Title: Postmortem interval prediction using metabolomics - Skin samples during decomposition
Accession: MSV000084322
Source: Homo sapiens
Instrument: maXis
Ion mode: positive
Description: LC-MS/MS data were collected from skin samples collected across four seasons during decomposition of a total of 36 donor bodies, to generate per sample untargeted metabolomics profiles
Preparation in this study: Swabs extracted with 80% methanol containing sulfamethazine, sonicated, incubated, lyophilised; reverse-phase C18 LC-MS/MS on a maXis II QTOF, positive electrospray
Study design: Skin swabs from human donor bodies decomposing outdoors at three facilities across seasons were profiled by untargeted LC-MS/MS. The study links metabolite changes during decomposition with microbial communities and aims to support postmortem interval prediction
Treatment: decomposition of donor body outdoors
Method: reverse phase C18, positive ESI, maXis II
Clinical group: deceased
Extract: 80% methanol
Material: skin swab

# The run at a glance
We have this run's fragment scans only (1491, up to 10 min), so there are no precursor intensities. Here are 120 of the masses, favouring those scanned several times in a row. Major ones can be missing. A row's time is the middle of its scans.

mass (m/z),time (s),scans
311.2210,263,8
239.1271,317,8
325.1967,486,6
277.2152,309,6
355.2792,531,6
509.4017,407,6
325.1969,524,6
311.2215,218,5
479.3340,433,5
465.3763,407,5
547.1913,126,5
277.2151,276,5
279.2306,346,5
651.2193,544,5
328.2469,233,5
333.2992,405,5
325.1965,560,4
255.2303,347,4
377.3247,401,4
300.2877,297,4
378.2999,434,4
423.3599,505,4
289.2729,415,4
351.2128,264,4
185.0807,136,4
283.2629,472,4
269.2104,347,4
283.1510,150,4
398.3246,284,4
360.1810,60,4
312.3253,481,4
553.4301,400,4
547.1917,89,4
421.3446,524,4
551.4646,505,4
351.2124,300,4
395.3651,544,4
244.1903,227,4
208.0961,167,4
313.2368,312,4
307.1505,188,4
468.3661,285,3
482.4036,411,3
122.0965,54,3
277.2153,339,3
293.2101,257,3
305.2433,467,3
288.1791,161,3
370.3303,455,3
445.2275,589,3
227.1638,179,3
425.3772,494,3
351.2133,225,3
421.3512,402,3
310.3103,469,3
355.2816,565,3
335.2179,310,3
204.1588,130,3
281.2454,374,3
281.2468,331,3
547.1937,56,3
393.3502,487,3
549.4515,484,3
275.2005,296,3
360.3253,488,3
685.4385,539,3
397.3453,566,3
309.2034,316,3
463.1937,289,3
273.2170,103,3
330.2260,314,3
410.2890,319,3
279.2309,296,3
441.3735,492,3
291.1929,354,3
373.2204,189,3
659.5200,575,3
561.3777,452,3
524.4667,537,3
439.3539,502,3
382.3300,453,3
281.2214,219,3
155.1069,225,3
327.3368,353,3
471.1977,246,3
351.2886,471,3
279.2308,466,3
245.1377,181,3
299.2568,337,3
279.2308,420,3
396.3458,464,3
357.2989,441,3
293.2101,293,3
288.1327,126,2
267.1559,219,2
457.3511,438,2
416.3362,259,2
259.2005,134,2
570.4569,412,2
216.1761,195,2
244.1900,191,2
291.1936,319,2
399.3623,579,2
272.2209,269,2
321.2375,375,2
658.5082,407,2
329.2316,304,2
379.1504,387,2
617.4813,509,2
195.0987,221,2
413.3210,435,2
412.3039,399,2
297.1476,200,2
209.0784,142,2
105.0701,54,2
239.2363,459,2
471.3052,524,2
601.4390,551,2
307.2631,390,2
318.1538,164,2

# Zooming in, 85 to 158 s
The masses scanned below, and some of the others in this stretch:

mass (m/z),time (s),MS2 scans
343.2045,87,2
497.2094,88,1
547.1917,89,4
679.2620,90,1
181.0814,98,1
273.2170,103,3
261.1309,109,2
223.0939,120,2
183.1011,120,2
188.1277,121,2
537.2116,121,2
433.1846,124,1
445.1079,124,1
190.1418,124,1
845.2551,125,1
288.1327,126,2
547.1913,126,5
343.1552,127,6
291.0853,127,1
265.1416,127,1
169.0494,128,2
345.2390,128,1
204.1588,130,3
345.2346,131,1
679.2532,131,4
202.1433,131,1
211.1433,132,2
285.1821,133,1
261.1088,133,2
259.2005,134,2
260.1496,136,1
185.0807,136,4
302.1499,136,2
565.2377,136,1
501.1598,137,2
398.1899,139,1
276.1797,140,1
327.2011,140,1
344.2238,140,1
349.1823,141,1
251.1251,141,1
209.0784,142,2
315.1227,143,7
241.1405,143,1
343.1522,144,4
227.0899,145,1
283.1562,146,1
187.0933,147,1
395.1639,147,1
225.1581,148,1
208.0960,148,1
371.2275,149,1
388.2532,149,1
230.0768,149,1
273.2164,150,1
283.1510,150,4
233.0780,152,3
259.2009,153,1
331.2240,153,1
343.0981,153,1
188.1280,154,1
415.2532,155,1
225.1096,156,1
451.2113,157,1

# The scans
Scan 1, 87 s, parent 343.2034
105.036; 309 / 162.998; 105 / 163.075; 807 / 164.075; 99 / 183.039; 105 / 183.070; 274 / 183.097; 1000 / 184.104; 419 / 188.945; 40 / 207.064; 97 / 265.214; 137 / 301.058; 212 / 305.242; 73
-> Ranked ion formulas (unconfirmed): C17H31N2O3S+, score 0.20.

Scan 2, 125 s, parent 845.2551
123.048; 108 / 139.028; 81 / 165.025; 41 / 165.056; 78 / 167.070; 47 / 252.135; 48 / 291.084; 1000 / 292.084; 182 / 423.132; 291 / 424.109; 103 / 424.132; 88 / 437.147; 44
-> Composition C40H45O20+; not identified further. (p = 0.94). Likely class: Flavonoids.
Peak assignments:
  167.070 = C9H11O3+
  165.056 = C9H9O3+

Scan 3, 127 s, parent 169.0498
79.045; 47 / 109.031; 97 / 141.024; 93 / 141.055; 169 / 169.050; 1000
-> Ion formula probably C8H9O4+.

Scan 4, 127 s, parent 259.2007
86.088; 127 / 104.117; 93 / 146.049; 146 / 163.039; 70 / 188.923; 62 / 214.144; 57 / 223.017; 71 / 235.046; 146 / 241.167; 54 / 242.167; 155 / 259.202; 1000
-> Ion formula probably C13H27N2O3+. A better scan would help confirm this.

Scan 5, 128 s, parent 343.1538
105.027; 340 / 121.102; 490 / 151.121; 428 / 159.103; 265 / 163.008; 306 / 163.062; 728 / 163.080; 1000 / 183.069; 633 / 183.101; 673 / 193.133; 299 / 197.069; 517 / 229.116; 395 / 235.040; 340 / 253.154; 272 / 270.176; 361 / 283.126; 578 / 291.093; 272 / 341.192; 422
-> Composition C20H23O5+; not identified further. A better scan would help confirm this. Much of the strong signal is not assigned to this ion.

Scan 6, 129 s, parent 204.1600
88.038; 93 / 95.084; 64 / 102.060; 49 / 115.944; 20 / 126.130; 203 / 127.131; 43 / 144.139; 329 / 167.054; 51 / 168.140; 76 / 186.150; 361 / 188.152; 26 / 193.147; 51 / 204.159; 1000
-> Tentatively CCCCCCNC(C(=O)O)C(C)O or a related isomer (C10H21NO3, [M+H]+). (p = 0.56). Likely class: Carboxylic acids and derivatives. A better scan would help confirm this.
Peak assignments:
  204.159 = precursor
  186.150 = C10H20NO2+
  144.139 = C8H18NO+
  95.084 = C7H11+
  88.038 = C3H6NO2+
Structure candidates for C10H21NO3 [M+H]+, most likely first:
  CCCCCCNC(C(=O)O)C(C)O 0.35
  none of these 0.65

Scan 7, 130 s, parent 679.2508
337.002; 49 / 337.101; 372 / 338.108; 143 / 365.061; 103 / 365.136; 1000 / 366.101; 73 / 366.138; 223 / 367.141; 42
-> Ion formula probably C35H35N8O5S+. A better scan would help confirm this. (p = 0.67).
Structure candidates for C35H34N8O5S [M+H]+, most likely first:
  [C-]#[N+]C(=Cc1cc2c(s1)-c1ccc(N(C)CCOC(=O)NCc3ccc(COc4nc(N)nc5nc[nH]c45)cc3)cc1C2(C)C)C(=O)OC 0.24
  COC(=O)C(C#N)=Cc1cc2c(s1)-c1ccc(N(C)CCOC(=O)NCc3ccc(COc4nc(N)nc5nc[nH]c45)cc3)cc1C2(C)C 0.07
  none of these 0.69

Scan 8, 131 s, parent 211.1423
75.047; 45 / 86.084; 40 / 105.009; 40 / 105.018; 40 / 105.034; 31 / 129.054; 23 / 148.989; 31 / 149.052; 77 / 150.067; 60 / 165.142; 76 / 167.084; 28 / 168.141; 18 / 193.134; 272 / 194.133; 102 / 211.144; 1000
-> Composition C11H19N2O2+; not identified further. A better scan would help confirm this.

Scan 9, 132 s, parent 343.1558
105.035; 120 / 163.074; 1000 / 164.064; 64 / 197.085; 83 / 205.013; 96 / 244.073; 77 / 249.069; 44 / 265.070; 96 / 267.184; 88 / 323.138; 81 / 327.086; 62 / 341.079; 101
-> Likely Di(propylene glycol) dibenzoate, CC(COCC(C)OC(=O)c1ccccc1)OC(=O)c1ccccc1 (C20H22O5, [M+H]+). (p = 0.81).
Peak assignments:
  163.074 = C10H11O2+
  105.035 = C7H5O+ benzoyl
Structure candidates for C20H22O5 [M+H]+, most likely first:
  Di(propylene glycol) dibenzoate, CC(COCC(C)OC(=O)c1ccccc1)OC(=O)c1ccccc1 0.81
  none of these 0.19

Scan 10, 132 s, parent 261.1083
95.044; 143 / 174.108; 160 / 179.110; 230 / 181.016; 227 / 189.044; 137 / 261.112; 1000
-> Ion formula probably C13H18NaO4+. This ion alone may not settle the call.

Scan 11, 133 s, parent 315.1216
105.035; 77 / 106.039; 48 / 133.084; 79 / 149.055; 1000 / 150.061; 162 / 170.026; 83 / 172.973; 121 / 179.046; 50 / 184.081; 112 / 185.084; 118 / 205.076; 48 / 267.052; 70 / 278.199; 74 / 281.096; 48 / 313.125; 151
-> Composition C18H19O5+; not identified further. A better scan would help confirm this. Much of the strong signal is not assigned to this ion.

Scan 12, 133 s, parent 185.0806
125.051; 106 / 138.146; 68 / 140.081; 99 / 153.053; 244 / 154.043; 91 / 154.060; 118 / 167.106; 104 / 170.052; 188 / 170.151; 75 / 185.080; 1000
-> Composition C9H13O4+; not identified further. A better scan would help confirm this.

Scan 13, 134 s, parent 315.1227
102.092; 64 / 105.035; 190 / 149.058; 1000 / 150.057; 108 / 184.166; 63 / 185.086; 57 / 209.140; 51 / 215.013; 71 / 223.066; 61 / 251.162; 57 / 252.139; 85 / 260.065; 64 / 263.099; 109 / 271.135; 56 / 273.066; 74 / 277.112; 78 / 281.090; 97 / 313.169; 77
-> Tentatively Diethylene glycol dibenzoate, O=C(OCCOCCOC(=O)c1ccccc1)c1ccccc1 or a related isomer (C18H18O5, [M+H]+). (p = 0.65).
Peak assignments:
  271.135 = C17H19O3+
  149.058 = C9H9O2+
Structure candidates for C18H18O5 [M+H]+, most likely first:
  Diethylene glycol dibenzoate, O=C(OCCOCCOC(=O)c1ccccc1)c1ccccc1 0.43
  none of these 0.57

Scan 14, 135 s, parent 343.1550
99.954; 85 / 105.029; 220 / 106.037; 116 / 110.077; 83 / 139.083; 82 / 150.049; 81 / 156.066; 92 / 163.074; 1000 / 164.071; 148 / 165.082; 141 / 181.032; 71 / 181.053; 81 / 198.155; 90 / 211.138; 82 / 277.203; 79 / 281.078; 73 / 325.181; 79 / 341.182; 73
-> Likely Di(propylene glycol) dibenzoate, CC(COCC(C)OC(=O)c1ccccc1)OC(=O)c1ccccc1 or a close isomer (C20H22O5, [M+H]+). (p = 0.75). Likely class: Benzene and substituted derivatives. A better scan would help confirm this.
Peak assignments:
  163.074 = C10H11O2+
Structure candidates for C20H22O5 [M+H]+, most likely first:
  Di(propylene glycol) dibenzoate, CC(COCC(C)OC(=O)c1ccccc1)OC(=O)c1ccccc1 0.42
  2-(2-benzoyloxypropoxy)propyl benzoate, CC(COC(=O)c1ccccc1)OCC(C)OC(=O)c1ccccc1 0.11
  3-(3-benzoyloxypropoxy)propyl benzoate, O=C(OCCCOCCCOC(=O)c1ccccc1)c1ccccc1 0.09
  2-(1-benzoyloxypropan-2-yloxy)propyl benzoate, CC(COC(=O)c1ccccc1)OC(C)COC(=O)c1ccccc1 0.06
  1-(1-benzoyloxypropoxy)propyl benzoate, CCC(OC(=O)c1ccccc1)OC(CC)OC(=O)c1ccccc1 0.03
  none of these 0.29

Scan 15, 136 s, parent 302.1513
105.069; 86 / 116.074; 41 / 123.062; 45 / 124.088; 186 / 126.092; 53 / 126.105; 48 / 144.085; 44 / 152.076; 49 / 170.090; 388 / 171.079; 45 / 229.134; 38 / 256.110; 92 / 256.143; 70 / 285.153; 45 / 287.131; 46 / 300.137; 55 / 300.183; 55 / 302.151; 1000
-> Ion formula probably C16H20N3O3+. A better scan would help confirm this.

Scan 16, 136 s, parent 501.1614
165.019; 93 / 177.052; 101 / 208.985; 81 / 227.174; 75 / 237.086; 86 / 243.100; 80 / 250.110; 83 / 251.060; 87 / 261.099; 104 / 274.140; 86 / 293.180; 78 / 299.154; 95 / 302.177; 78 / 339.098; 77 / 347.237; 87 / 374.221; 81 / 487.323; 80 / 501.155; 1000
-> Ion formula probably C20H30NaO13+. This ion alone may not settle the call.

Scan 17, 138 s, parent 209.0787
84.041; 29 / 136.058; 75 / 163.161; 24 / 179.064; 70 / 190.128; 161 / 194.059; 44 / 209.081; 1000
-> Ion formula probably C11H13O4+. A better scan would help confirm this.

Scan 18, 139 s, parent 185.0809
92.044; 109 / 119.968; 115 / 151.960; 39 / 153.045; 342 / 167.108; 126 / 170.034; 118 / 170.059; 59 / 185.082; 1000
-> Composition C9H13O4+; not identified further. A better scan would help confirm this.

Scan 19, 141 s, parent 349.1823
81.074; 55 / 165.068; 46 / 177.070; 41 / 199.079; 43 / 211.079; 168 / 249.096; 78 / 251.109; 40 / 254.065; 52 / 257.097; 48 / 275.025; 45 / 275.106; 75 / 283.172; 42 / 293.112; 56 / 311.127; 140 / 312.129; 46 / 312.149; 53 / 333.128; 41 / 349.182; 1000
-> Ion formula probably C14H30NaO8+. This ion alone may not settle the call.

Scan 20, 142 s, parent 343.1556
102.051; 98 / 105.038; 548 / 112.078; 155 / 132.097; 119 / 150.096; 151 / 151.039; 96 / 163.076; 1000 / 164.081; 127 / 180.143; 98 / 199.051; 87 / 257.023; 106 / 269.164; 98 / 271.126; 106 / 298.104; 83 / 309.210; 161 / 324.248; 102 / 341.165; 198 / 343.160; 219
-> Tentatively Di(propylene glycol) dibenzoate, CC(COCC(C)OC(=O)c1ccccc1)OC(=O)c1ccccc1 or a related isomer (C20H22O5, [M+H]+). Much of the strong signal is not assigned to this ion.

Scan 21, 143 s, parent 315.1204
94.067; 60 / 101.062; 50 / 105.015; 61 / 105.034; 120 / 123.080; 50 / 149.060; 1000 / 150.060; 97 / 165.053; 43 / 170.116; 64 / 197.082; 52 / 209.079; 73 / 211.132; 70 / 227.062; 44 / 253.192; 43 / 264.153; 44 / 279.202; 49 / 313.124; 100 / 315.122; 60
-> Tentatively Diethylene glycol dibenzoate, O=C(OCCOCCOC(=O)c1ccccc1)c1ccccc1 or a related isomer (C18H18O5, [M+H]+). (p = 0.58).
Peak assignments:
  315.122 = precursor
  209.079 = C11H13O4+
  197.082 = C10H13O4+
  149.060 = C9H9O2+
  123.080 = C8H11O+
  105.034 = C7H5O+
Structure candidates for C18H18O5 [M+H]+, most likely first:
  Diethylene glycol dibenzoate, O=C(OCCOCCOC(=O)c1ccccc1)c1ccccc1 0.43
  none of these 0.57

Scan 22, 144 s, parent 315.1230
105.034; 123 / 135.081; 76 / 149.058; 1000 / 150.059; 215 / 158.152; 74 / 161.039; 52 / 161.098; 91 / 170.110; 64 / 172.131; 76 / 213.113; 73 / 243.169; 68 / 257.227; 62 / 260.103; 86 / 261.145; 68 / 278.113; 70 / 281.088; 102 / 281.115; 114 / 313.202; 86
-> Tentatively Diethylene glycol dibenzoate, O=C(OCCOCCOC(=O)c1ccccc1)c1ccccc1 or a related isomer (C18H18O5, [M+H]+). (p = 0.58).
Peak assignments:
  161.098 = C11H13O+
  149.058 = C9H9O2+
  135.081 = C9H11O+
  105.034 = C7H5O+
Structure candidates for C18H18O5 [M+H]+, most likely first:
  Diethylene glycol dibenzoate, O=C(OCCOCCOC(=O)c1ccccc1)c1ccccc1 0.43
  none of these 0.57

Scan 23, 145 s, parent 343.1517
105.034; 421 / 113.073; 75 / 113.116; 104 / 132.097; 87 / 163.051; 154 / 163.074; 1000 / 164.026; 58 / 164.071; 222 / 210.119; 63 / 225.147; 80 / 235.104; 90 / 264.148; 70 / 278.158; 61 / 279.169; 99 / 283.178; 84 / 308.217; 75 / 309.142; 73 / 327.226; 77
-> Likely Di(propylene glycol) dibenzoate, CC(COCC(C)OC(=O)c1ccccc1)OC(=O)c1ccccc1 (C20H22O5, [M+H]+). A better scan would help confirm this. (p = 0.78).
Peak assignments:
  163.074 = C10H11O2+
  105.034 = C7H5O+ benzoyl
Structure candidates for C20H22O5 [M+H]+, most likely first:
  Di(propylene glycol) dibenzoate, CC(COCC(C)OC(=O)c1ccccc1)OC(=O)c1ccccc1 0.78
  none of these 0.22

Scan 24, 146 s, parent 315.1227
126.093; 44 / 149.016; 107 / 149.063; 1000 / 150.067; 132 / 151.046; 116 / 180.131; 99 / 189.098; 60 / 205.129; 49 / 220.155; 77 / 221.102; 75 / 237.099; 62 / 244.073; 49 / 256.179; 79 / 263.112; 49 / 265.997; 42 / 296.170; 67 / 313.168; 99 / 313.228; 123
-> Ion formula probably C18H19O5+. A better scan would help confirm this. Much of the strong signal is not assigned to this ion.

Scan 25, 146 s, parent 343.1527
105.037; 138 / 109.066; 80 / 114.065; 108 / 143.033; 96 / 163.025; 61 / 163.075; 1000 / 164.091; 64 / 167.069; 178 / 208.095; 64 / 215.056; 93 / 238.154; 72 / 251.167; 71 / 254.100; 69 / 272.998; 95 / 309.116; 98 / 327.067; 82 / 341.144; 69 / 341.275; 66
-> Likely Di(propylene glycol) dibenzoate, CC(COCC(C)OC(=O)c1ccccc1)OC(=O)c1ccccc1 (C20H22O5, [M+H]+). (p = 0.79).
Peak assignments:
  167.069 = C9H11O3+
  163.075 = C10H11O2+
  143.033 = C6H7O4+
  109.066 = C7H9O+
Structure candidates for C20H22O5 [M+H]+, most likely first:
  Di(propylene glycol) dibenzoate, CC(COCC(C)OC(=O)c1ccccc1)OC(=O)c1ccccc1 0.79
  2-(2-benzoyloxypropoxy)propyl benzoate, CC(COC(=O)c1ccccc1)OCC(C)OC(=O)c1ccccc1 0.04
  none of these 0.17

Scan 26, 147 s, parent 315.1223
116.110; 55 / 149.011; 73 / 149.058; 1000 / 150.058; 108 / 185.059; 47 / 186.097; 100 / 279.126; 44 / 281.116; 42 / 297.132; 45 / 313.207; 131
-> Ion formula probably C18H19O5+. (p = 0.70).
Peak assignments:
  185.059 = C12H9O2+
  149.058 = C9H9O2+
Structure candidates for C18H18O5 [M+H]+, most likely first:
  Diethylene glycol dibenzoate, O=C(OCCOCCOC(=O)c1ccccc1)c1ccccc1 0.14
  none of these 0.86

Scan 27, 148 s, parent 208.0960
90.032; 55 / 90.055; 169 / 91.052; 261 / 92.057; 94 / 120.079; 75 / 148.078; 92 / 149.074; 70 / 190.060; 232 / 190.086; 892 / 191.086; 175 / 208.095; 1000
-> Likely formula C11H13NO3 ([M+H]+, ion C11H14NO3+). A better scan would help confirm this. (p = 0.79).
Peak assignments:
  208.095 = precursor
  190.086 = C11H12NO2+
  120.079 = C8H10N+
  90.055 = C3H8NO2+
Structure candidates for C11H13NO3 [M+H]+, most likely first:
  3-(3-acetamidophenyl)propanoic acid, CC(=O)Nc1cccc(CCC(=O)O)c1 0.12
  CCC1CCc2cc(C(=O)O)c(=O)[nH]c21 0.03
  none of these 0.85

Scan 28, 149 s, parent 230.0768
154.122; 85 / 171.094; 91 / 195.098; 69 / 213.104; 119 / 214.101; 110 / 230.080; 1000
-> Appears at about the same time as scan 27, and together they fit one molecule, C11H13NO3, as [M+H]+ there and [M+Na]+ here. The ion is then C11H13NNaO3+.

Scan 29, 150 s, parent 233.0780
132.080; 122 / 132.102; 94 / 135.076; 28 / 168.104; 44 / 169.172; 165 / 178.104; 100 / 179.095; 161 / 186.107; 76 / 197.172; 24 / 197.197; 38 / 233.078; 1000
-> Ion formula probably C11H14NaO4+. A better scan would help confirm this.

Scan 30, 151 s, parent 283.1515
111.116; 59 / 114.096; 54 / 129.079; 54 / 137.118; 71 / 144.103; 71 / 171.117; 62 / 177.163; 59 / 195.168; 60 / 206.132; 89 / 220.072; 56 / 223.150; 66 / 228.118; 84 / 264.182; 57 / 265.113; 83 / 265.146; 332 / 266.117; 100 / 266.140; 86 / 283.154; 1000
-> Ion formula probably C15H23O5+. A better scan would help confirm this.

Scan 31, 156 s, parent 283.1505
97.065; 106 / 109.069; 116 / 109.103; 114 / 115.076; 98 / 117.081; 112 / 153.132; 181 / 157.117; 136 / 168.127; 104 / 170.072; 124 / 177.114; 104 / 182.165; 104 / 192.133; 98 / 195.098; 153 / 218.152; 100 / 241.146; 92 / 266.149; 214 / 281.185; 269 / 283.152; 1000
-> Ion formula probably C15H23O5+. A better scan would help confirm this.

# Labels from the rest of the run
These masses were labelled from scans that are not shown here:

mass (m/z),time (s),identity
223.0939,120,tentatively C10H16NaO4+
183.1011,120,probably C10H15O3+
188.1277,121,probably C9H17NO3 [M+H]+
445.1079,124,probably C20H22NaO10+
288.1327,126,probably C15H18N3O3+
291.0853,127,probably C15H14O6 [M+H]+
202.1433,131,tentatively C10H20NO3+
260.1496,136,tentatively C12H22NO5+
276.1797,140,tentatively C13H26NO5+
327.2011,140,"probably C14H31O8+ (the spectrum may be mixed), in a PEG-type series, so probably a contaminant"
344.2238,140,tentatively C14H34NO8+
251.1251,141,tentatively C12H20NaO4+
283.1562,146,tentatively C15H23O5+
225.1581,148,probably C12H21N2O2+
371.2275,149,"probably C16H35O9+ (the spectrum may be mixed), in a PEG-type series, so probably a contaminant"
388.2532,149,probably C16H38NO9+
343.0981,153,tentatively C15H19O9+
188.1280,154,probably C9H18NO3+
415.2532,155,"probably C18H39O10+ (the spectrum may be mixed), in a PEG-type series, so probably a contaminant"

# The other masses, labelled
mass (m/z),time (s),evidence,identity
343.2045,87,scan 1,unknown
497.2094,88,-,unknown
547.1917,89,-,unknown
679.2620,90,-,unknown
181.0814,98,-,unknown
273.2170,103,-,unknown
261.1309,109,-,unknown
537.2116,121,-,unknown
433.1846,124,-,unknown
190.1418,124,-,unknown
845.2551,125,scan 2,C40H45O20+
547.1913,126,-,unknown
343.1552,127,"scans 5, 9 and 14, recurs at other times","likely Di(propylene glycol) dibenzoate, C20H22O5 [M+H]+, usually a lab contaminant (perhaps background, or a peak's tail)"
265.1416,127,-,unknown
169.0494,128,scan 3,tentatively C8H9O4+
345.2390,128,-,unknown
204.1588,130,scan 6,"tentatively CCCCCCNC(C(=O)O)C(C)O or an isomer, C10H21NO3 [M+H]+"
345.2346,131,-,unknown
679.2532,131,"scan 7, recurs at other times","tentatively C35H35N8O5S+ (perhaps background, or a peak's tail)"
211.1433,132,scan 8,probably C11H19N2O2+
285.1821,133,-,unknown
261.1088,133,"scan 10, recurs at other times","tentatively C13H18NaO4+ (perhaps background, or a peak's tail)"
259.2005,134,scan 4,tentatively C13H27N2O3+
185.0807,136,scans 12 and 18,probably C9H13O4+
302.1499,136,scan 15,tentatively C16H20N3O3+
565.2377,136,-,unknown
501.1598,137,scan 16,tentatively C20H30NaO13+
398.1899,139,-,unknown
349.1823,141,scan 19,tentatively C14H30NaO8+
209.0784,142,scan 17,tentatively C11H13O4+
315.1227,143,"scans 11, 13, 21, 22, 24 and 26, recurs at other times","tentatively Diethylene glycol dibenzoate or an isomer, C18H18O5 [M+H]+, usually a lab contaminant (perhaps background, or a peak's tail)"
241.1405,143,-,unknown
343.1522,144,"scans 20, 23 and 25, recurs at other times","likely Di(propylene glycol) dibenzoate, C20H22O5 [M+H]+, usually a lab contaminant (perhaps background, or a peak's tail)"
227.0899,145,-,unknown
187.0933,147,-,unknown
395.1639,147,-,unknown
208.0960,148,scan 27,probably C11H13NO3 [M+H]+
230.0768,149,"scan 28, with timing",probably [M+Na]+ of the molecule that gives 208.0960 (C11H13NO3)
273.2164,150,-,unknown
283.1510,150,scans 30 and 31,tentatively C15H23O5+
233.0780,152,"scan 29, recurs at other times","tentatively C11H14NaO4+ (perhaps background, or a peak's tail)"
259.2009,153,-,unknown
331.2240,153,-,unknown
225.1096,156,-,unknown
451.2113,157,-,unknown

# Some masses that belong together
- At 148 s, 2 masses probably come from one molecule, C11H13NO3: 208.0960 [M+H]+ and 230.0768 [M+Na]+.